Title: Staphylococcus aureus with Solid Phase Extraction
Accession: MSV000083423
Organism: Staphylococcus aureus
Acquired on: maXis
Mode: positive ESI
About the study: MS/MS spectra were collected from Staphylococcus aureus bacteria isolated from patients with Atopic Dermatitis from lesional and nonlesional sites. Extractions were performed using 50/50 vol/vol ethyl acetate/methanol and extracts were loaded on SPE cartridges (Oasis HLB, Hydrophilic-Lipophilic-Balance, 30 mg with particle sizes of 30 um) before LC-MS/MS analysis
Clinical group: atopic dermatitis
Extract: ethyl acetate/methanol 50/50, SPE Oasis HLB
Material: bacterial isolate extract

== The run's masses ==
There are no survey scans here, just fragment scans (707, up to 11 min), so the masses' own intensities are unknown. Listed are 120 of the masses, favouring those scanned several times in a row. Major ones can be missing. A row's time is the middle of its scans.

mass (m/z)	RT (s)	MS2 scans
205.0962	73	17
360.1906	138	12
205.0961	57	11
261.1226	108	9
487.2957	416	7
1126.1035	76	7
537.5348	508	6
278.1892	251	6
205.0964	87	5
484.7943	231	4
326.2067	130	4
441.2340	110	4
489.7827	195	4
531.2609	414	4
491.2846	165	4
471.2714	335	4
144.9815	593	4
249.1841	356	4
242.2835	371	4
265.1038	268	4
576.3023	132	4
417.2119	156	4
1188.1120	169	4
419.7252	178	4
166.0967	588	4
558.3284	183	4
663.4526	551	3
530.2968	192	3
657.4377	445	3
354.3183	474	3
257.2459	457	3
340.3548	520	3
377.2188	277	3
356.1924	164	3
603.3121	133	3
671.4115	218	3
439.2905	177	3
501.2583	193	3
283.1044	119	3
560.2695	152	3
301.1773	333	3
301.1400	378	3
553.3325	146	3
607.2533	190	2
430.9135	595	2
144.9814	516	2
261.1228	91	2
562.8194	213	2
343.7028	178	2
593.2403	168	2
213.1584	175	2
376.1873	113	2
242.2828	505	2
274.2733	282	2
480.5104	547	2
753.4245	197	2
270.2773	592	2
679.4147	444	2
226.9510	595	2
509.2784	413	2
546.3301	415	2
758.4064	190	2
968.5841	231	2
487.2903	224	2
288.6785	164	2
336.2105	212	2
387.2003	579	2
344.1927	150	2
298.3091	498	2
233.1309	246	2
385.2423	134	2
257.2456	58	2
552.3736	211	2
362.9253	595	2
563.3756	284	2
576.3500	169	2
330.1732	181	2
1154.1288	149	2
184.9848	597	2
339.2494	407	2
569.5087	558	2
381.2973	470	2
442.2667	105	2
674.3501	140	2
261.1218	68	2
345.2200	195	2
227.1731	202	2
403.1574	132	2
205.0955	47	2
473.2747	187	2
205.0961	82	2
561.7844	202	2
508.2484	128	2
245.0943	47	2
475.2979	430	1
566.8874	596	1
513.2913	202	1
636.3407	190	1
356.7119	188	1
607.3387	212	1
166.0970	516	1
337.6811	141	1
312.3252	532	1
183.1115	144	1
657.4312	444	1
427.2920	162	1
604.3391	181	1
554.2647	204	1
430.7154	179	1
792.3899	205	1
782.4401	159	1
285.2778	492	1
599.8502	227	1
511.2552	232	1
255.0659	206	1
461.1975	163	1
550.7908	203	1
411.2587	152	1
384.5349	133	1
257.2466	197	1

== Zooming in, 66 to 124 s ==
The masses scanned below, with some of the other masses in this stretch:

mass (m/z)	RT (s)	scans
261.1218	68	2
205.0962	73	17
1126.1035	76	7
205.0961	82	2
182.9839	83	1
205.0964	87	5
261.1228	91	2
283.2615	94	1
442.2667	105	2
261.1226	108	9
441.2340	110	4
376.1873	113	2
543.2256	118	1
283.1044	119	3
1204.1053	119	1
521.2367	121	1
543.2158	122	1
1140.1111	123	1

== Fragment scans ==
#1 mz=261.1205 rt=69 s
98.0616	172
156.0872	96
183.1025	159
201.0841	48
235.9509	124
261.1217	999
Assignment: Tentative composition C14H17N2O3+. This scan alone may not settle the call.

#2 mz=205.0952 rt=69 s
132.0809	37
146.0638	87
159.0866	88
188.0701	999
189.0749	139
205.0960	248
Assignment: Likely formula C11H12N2O2 ([M+H]+, ion C11H13N2O2+).
Assigned peaks:
188.0701 = C11H10NO2+ (loss of NH3)
205.0960 = C11H13N2O2+ precursor
Candidates for C11H12N2O2 [M+H]+, with the chance of each:
2-(1H-indol-3-ylmethylamino)acetic acid, O=C(O)CNCc1c[nH]c2ccccc12: 0.13
Tryptophan, NC(Cc1c[nH]c2ccccc12)C(=O)O: 0.05
not listed: 0.82

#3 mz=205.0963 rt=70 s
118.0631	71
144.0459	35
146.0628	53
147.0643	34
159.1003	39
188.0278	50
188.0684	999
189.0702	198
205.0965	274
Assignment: Likely formula C11H12N2O2 ([M+H]+, ion C11H13N2O2+). This scan alone may not settle the call.
Assigned peaks:
118.0631 = C8H8N+ (loss of C3H5NO2)
188.0684 = C11H10NO2+ (loss of NH3)
205.0965 = C11H13N2O2+ precursor
Candidates for C11H12N2O2 [M+H]+, with the chance of each:
2-(1H-indol-3-ylmethylamino)acetic acid, O=C(O)CNCc1c[nH]c2ccccc12: 0.11
Tryptophan, NC(Cc1c[nH]c2ccccc12)C(=O)O: 0.04
not listed: 0.85

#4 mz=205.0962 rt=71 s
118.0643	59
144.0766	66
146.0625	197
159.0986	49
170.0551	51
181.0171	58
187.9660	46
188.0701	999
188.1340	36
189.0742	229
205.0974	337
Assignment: Likely Tryptophan, NC(Cc1c[nH]c2ccccc12)C(=O)O (C11H12N2O2, [M+H]+). Class: Indoles and derivatives. This scan alone may not settle the call.
Assigned peaks:
118.0643 = C8H8N+ (piece *c1c[nH]c2ccccc12)
188.0701 = C11H10NO2+ (loss of NH3)
205.0974 = C11H13N2O2+ precursor
Candidates for C11H12N2O2 [M+H]+, with the chance of each:
Tryptophan, NC(Cc1c[nH]c2ccccc12)C(=O)O: 0.72
not listed: 0.28

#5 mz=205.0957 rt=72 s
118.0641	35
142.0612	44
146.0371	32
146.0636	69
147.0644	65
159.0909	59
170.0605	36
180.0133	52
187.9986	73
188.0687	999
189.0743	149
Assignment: Likely Tryptophan, NC(Cc1c[nH]c2ccccc12)C(=O)O (C11H12N2O2, [M+H]+). Class: Indoles and derivatives.
Assigned peaks:
159.0909 = C10H11N2+ tryptophan immonium
188.0687 = C11H10NO2+ (loss of NH3)
Candidates for C11H12N2O2 [M+H]+, with the chance of each:
Tryptophan, NC(Cc1c[nH]c2ccccc12)C(=O)O: 0.82
not listed: 0.18

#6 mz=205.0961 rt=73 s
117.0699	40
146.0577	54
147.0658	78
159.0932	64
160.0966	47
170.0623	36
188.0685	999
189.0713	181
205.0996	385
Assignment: Likely Tryptophan, NC(Cc1c[nH]c2ccccc12)C(=O)O (C11H12N2O2, [M+H]+). Class: Indoles and derivatives.
Assigned peaks:
117.0699 = C9H9+ (loss of C2H4N2O2)
146.0577 = C9H8NO+ (loss of C2H5NO)
188.0685 = C11H10NO2+ (loss of NH3)
Candidates for C11H12N2O2 [M+H]+, with the chance of each:
Tryptophan, NC(Cc1c[nH]c2ccccc12)C(=O)O: 0.77
not listed: 0.23

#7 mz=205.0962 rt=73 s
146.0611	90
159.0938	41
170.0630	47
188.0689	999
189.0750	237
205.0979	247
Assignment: Likely Tryptophan, NC(Cc1c[nH]c2ccccc12)C(=O)O (C11H12N2O2, [M+H]+). Class: Indoles and derivatives. This scan alone may not settle the call.
Assigned peaks:
146.0611 = C9H8NO+ (loss of C2H5NO)
188.0689 = C11H10NO2+ (loss of NH3)
205.0979 = C11H13N2O2+ precursor
Candidates for C11H12N2O2 [M+H]+, with the chance of each:
Tryptophan, NC(Cc1c[nH]c2ccccc12)C(=O)O: 0.79
not listed: 0.21

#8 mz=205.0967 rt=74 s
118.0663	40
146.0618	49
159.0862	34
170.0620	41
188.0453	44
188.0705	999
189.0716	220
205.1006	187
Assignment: Likely Tryptophan, NC(Cc1c[nH]c2ccccc12)C(=O)O (C11H12N2O2, [M+H]+). Class: Indoles and derivatives. This scan alone may not settle the call.
Assigned peaks:
188.0705 = C11H10NO2+ (loss of NH3)
Candidates for C11H12N2O2 [M+H]+, with the chance of each:
Tryptophan, NC(Cc1c[nH]c2ccccc12)C(=O)O: 0.72
not listed: 0.28

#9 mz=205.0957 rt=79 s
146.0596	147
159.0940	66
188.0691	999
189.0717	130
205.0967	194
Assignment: Likely Tryptophan, NC(Cc1c[nH]c2ccccc12)C(=O)O (C11H12N2O2, [M+H]+). Class: Indoles and derivatives.
Assigned peaks:
146.0596 = C9H8NO+ (loss of C2H5NO)
188.0691 = C11H10NO2+ (loss of NH3)
205.0967 = C11H13N2O2+ precursor
Candidates for C11H12N2O2 [M+H]+, with the chance of each:
Tryptophan, NC(Cc1c[nH]c2ccccc12)C(=O)O: 0.82
not listed: 0.18

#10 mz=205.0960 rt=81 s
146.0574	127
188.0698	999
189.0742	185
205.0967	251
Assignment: Likely Tryptophan, NC(Cc1c[nH]c2ccccc12)C(=O)O (C11H12N2O2, [M+H]+). This scan alone may not settle the call.
Assigned peaks:
188.0698 = C11H10NO2+ (loss of NH3)
205.0967 = C11H13N2O2+ precursor
Candidates for C11H12N2O2 [M+H]+, with the chance of each:
Tryptophan, NC(Cc1c[nH]c2ccccc12)C(=O)O: 0.72
not listed: 0.28

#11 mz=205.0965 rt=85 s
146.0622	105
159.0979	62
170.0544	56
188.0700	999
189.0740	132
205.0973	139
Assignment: Tentatively Tryptophan, NC(Cc1c[nH]c2ccccc12)C(=O)O or a related isomer (C11H12N2O2, [M+H]+). This scan alone may not settle the call.
Assigned peaks:
188.0700 = C11H10NO2+ (loss of NH3)
205.0973 = C11H13N2O2+ precursor
Candidates for C11H12N2O2 [M+H]+, with the chance of each:
Tryptophan, NC(Cc1c[nH]c2ccccc12)C(=O)O: 0.41
not listed: 0.59

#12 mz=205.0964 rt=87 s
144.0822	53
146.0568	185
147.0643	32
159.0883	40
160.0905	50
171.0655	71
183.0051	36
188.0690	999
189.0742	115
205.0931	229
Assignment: Likely Tryptophan, NC(Cc1c[nH]c2ccccc12)C(=O)O (C11H12N2O2, [M+H]+). Class: Indoles and derivatives. This scan alone may not settle the call.
Assigned peaks:
188.0690 = C11H10NO2+ (loss of NH3)
Candidates for C11H12N2O2 [M+H]+, with the chance of each:
Tryptophan, NC(Cc1c[nH]c2ccccc12)C(=O)O: 0.72
not listed: 0.28

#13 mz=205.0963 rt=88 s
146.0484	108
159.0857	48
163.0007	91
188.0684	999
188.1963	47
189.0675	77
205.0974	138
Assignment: Likely Tryptophan, NC(Cc1c[nH]c2ccccc12)C(=O)O (C11H12N2O2, [M+H]+). Class: Indoles and derivatives.
Assigned peaks:
188.0684 = C11H10NO2+ (loss of NH3)
205.0974 = C11H13N2O2+ precursor
Candidates for C11H12N2O2 [M+H]+, with the chance of each:
Tryptophan, NC(Cc1c[nH]c2ccccc12)C(=O)O: 0.76
not listed: 0.24

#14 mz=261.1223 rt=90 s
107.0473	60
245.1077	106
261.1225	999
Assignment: Ion formula C14H17N2O3+; adduct and structure open. This scan alone may not settle the call.

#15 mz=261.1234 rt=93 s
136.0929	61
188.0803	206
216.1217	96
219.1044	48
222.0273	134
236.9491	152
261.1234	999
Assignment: Ion formula C14H17N2O3+; adduct and structure open. This scan alone may not settle the call.

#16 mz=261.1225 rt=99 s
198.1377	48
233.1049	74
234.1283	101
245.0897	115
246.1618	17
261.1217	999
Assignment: Tentatively cyclo(tyrosyl-prolyl), O=C1NC(Cc2ccc(O)cc2)C(=O)N2CCCC12 or a related isomer (C14H16N2O3, [M+H]+). This scan alone may not settle the call.
Assigned peaks:
245.0897 = C13H13N2O3+ (loss of CH4)
261.1217 = C14H17N2O3+ precursor

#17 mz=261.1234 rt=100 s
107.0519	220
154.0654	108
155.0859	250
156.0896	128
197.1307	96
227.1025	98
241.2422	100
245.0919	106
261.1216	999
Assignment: Tentative composition C14H17N2O3+.
Assigned peaks:
154.0654 = C11H8N+
155.0859 = C12H11+
245.0919 = C13H13N2O3+ (loss of CH4)
261.1216 = C14H17N2O3+ precursor
Candidates for C14H16N2O3 [M+H]+, with the chance of each:
cyclo(tyrosyl-prolyl), O=C1NC(Cc2ccc(O)cc2)C(=O)N2CCCC12: 0.46
not listed: 0.54

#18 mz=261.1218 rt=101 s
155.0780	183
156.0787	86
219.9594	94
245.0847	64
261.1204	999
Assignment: Tentative composition C14H17N2O3+.

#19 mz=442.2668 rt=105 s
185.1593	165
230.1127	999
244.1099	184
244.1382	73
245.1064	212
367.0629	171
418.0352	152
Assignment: Likely formula C20H35N5O6 ([M+H]+, ion C20H36N5O6+). This scan alone may not settle the call.
Assigned peaks:
230.1127 = C9H16N3O4+
244.1382 = C9H18N5O3+
Candidates for C20H35N5O6 [M+H]+, with the chance of each:
CCC(C)C(N)C(=O)NC(C(=O)N1CCCC1C(=O)NC(CC(N)=O)C(=O)O)C(C)C (in silico): 0.08
CC(C)CC(N)C(=O)NC(C(=O)N1CCCC1C(=O)NC(CC(N)=O)C(=O)O)C(C)C (in silico): 0.04
not listed: 0.88

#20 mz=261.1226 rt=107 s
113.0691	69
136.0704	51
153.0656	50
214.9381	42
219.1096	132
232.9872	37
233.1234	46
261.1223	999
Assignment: Tentative composition C14H17N2O3+.
Assigned peaks:
113.0691 = C5H9N2O+
153.0656 = C7H9N2O2+
219.1096 = C12H15N2O2+ (loss of C2H2O)
261.1223 = C14H17N2O3+ precursor
Candidates for C14H16N2O3 [M+H]+, with the chance of each:
N-[4-(3-ethyl-2,5-dioxopyrrolidin-3-yl)phenyl]acetamide, CCC1(c2ccc(NC(C)=O)cc2)CC(=O)NC1=O: 0.14
COc1ccc2c(c1)N(C(C)=O)CN1C(=O)CCC21: 0.03
not listed: 0.83

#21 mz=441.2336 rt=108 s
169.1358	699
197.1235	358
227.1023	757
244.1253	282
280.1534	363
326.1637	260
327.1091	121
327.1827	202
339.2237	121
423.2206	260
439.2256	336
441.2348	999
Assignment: Likely formula C20H32N4O7 ([M+H]+, ion C20H33N4O7+). This scan alone may not settle the call.
Assigned peaks:
197.1235 = C5H17N4O4+
227.1023 = C10H15N2O4+
280.1534 = C15H22NO4+
423.2206 = C20H31N4O6+ (loss of H2O)
441.2348 = C20H33N4O7+ precursor

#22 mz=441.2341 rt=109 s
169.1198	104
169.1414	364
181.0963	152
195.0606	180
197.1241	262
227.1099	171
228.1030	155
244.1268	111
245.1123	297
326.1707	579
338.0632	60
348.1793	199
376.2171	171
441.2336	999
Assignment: Likely formula C20H32N4O7 ([M+H]+, ion C20H33N4O7+). This scan alone may not settle the call.
Assigned peaks:
181.0963 = C9H13N2O2+
195.0606 = C5H11N2O6+
197.1241 = C5H17N4O4+
228.1030 = C14H14NO2+
244.1268 = C10H18N3O4+
245.1123 = C10H17N2O5+
326.1707 = C15H24N3O5+
348.1793 = C19H26NO5+ (loss of CH7N3O2)
441.2336 = C20H33N4O7+ precursor

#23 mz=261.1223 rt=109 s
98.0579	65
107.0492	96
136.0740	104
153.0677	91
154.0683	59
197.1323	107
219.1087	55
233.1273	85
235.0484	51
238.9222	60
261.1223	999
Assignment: Ion formula C14H17N2O3+; adduct and structure open. Class: Carboxylic acids and derivatives.
Assigned peaks:
98.0579 = C5H8NO+
107.0492 = C7H7O+
136.0740 = C8H10NO+
153.0677 = C12H9+
233.1273 = C13H17N2O2+ (loss of CO)
261.1223 = C14H17N2O3+ precursor

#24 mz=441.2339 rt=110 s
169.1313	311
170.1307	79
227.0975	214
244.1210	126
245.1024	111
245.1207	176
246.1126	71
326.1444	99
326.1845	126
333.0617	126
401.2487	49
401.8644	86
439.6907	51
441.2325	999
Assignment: Likely formula C20H32N4O7 ([M+H]+, ion C20H33N4O7+). This scan alone may not settle the call.
Assigned peaks:
169.1313 = C9H17N2O+
227.0975 = C5H15N4O6+
245.1024 = C11H17O6+
245.1207 = C9H17N4O4+
246.1126 = C14H16NO3+
326.1845 = C19H24N3O2+
441.2325 = C20H33N4O7+ precursor

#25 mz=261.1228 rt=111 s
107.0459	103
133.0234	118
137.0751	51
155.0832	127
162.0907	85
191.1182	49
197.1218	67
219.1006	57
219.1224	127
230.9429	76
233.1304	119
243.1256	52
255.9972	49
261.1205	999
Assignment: Tentatively cyclo(tyrosyl-prolyl), O=C1NC(Cc2ccc(O)cc2)C(=O)N2CCCC12 or a related isomer (C14H16N2O3, [M+H]+). This scan alone may not settle the call.
Assigned peaks:
107.0459 = C2H7N2O3+
155.0832 = C12H11+
162.0907 = C10H12NO+ (loss of C4H5NO2)
191.1182 = C11H15N2O+ (loss of C3H2O2)
219.1006 = C13H15O3+ (loss of CH2N2)
261.1205 = C14H17N2O3+ precursor

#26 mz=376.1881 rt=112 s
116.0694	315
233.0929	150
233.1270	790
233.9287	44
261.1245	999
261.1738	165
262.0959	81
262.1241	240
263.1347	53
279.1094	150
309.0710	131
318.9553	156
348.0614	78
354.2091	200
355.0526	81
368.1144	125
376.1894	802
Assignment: Tentatively Pro-Tyr-Pro, O=C(NC(Cc1ccc(O)cc1)C(=O)N1CCCC1C(=O)O)C1CCCN1 or a related isomer (C19H25N3O5, [M+H]+). This scan alone may not settle the call.
Assigned peaks:
116.0694 = C5H10NO2+
233.1270 = C13H17N2O2+
261.1245 = C14H17N2O3+
262.0959 = C16H12N3O+
262.1241 = C18H16NO+
376.1894 = C19H26N3O5+ precursor

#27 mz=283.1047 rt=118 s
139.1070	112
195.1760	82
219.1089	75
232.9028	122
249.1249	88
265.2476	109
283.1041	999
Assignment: Ion formula C14H16N2NaO3+; adduct and structure open. This ion alone may not settle the call.

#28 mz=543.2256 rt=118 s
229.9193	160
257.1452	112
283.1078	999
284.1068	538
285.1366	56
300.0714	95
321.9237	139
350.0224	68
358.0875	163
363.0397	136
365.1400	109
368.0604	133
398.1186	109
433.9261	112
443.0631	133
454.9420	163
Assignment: Ion formula C28H32N4NaO6+; adduct and structure open. This scan alone may not settle the call.
Assigned peaks:
300.0714 = C16H11N3NaO2+
368.0604 = C19H11N3NaO4+

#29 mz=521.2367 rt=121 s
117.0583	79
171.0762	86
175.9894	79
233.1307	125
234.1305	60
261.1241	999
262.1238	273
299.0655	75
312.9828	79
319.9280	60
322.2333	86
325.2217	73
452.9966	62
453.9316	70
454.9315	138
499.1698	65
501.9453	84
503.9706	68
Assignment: Ion formula C28H33N4O6+; adduct and structure open. This scan alone may not settle the call.
Assigned peaks:
171.0762 = C7H11N2O3+
233.1307 = C18H17+
234.1305 = C10H20NO5+
262.1238 = C18H16NO+
299.0655 = C15H11N2O5+

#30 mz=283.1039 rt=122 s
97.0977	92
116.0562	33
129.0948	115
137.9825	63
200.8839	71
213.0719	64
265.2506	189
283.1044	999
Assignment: Ion formula C14H16N2NaO3+; adduct and structure open. This ion alone may not settle the call.

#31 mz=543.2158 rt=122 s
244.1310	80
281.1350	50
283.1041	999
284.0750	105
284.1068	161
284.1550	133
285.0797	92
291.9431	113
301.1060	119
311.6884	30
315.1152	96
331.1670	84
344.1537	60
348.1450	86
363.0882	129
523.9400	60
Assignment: Ion formula C28H32N4NaO6+; adduct and structure open. This scan alone may not settle the call.
Assigned peaks:
363.0882 = C21H15O6+

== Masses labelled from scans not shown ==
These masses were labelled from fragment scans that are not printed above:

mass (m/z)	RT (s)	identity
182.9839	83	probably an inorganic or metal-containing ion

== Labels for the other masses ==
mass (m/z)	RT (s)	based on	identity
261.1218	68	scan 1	tentatively C14H17N2O3+
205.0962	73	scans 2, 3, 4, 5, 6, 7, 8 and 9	likely Tryptophan, C11H12N2O2 [M+H]+
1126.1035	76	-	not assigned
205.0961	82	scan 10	likely Tryptophan, C11H12N2O2 [M+H]+
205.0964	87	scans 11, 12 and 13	likely Tryptophan, C11H12N2O2 [M+H]+
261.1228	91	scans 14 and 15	probably C14H17N2O3+
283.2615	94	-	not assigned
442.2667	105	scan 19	probably C20H35N5O6 [M+H]+
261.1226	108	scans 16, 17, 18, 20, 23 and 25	tentatively cyclo(tyrosyl-prolyl) or an isomer, C14H16N2O3 [M+H]+
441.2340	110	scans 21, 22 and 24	probably C20H32N4O7 [M+H]+
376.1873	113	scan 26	tentatively Pro-Tyr-Pro or an isomer, C19H25N3O5 [M+H]+
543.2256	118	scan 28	probably C28H32N4NaO6+
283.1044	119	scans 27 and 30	probably C14H16N2NaO3+
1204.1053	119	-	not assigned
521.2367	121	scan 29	probably C28H33N4O6+
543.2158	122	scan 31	probably C28H32N4NaO6+
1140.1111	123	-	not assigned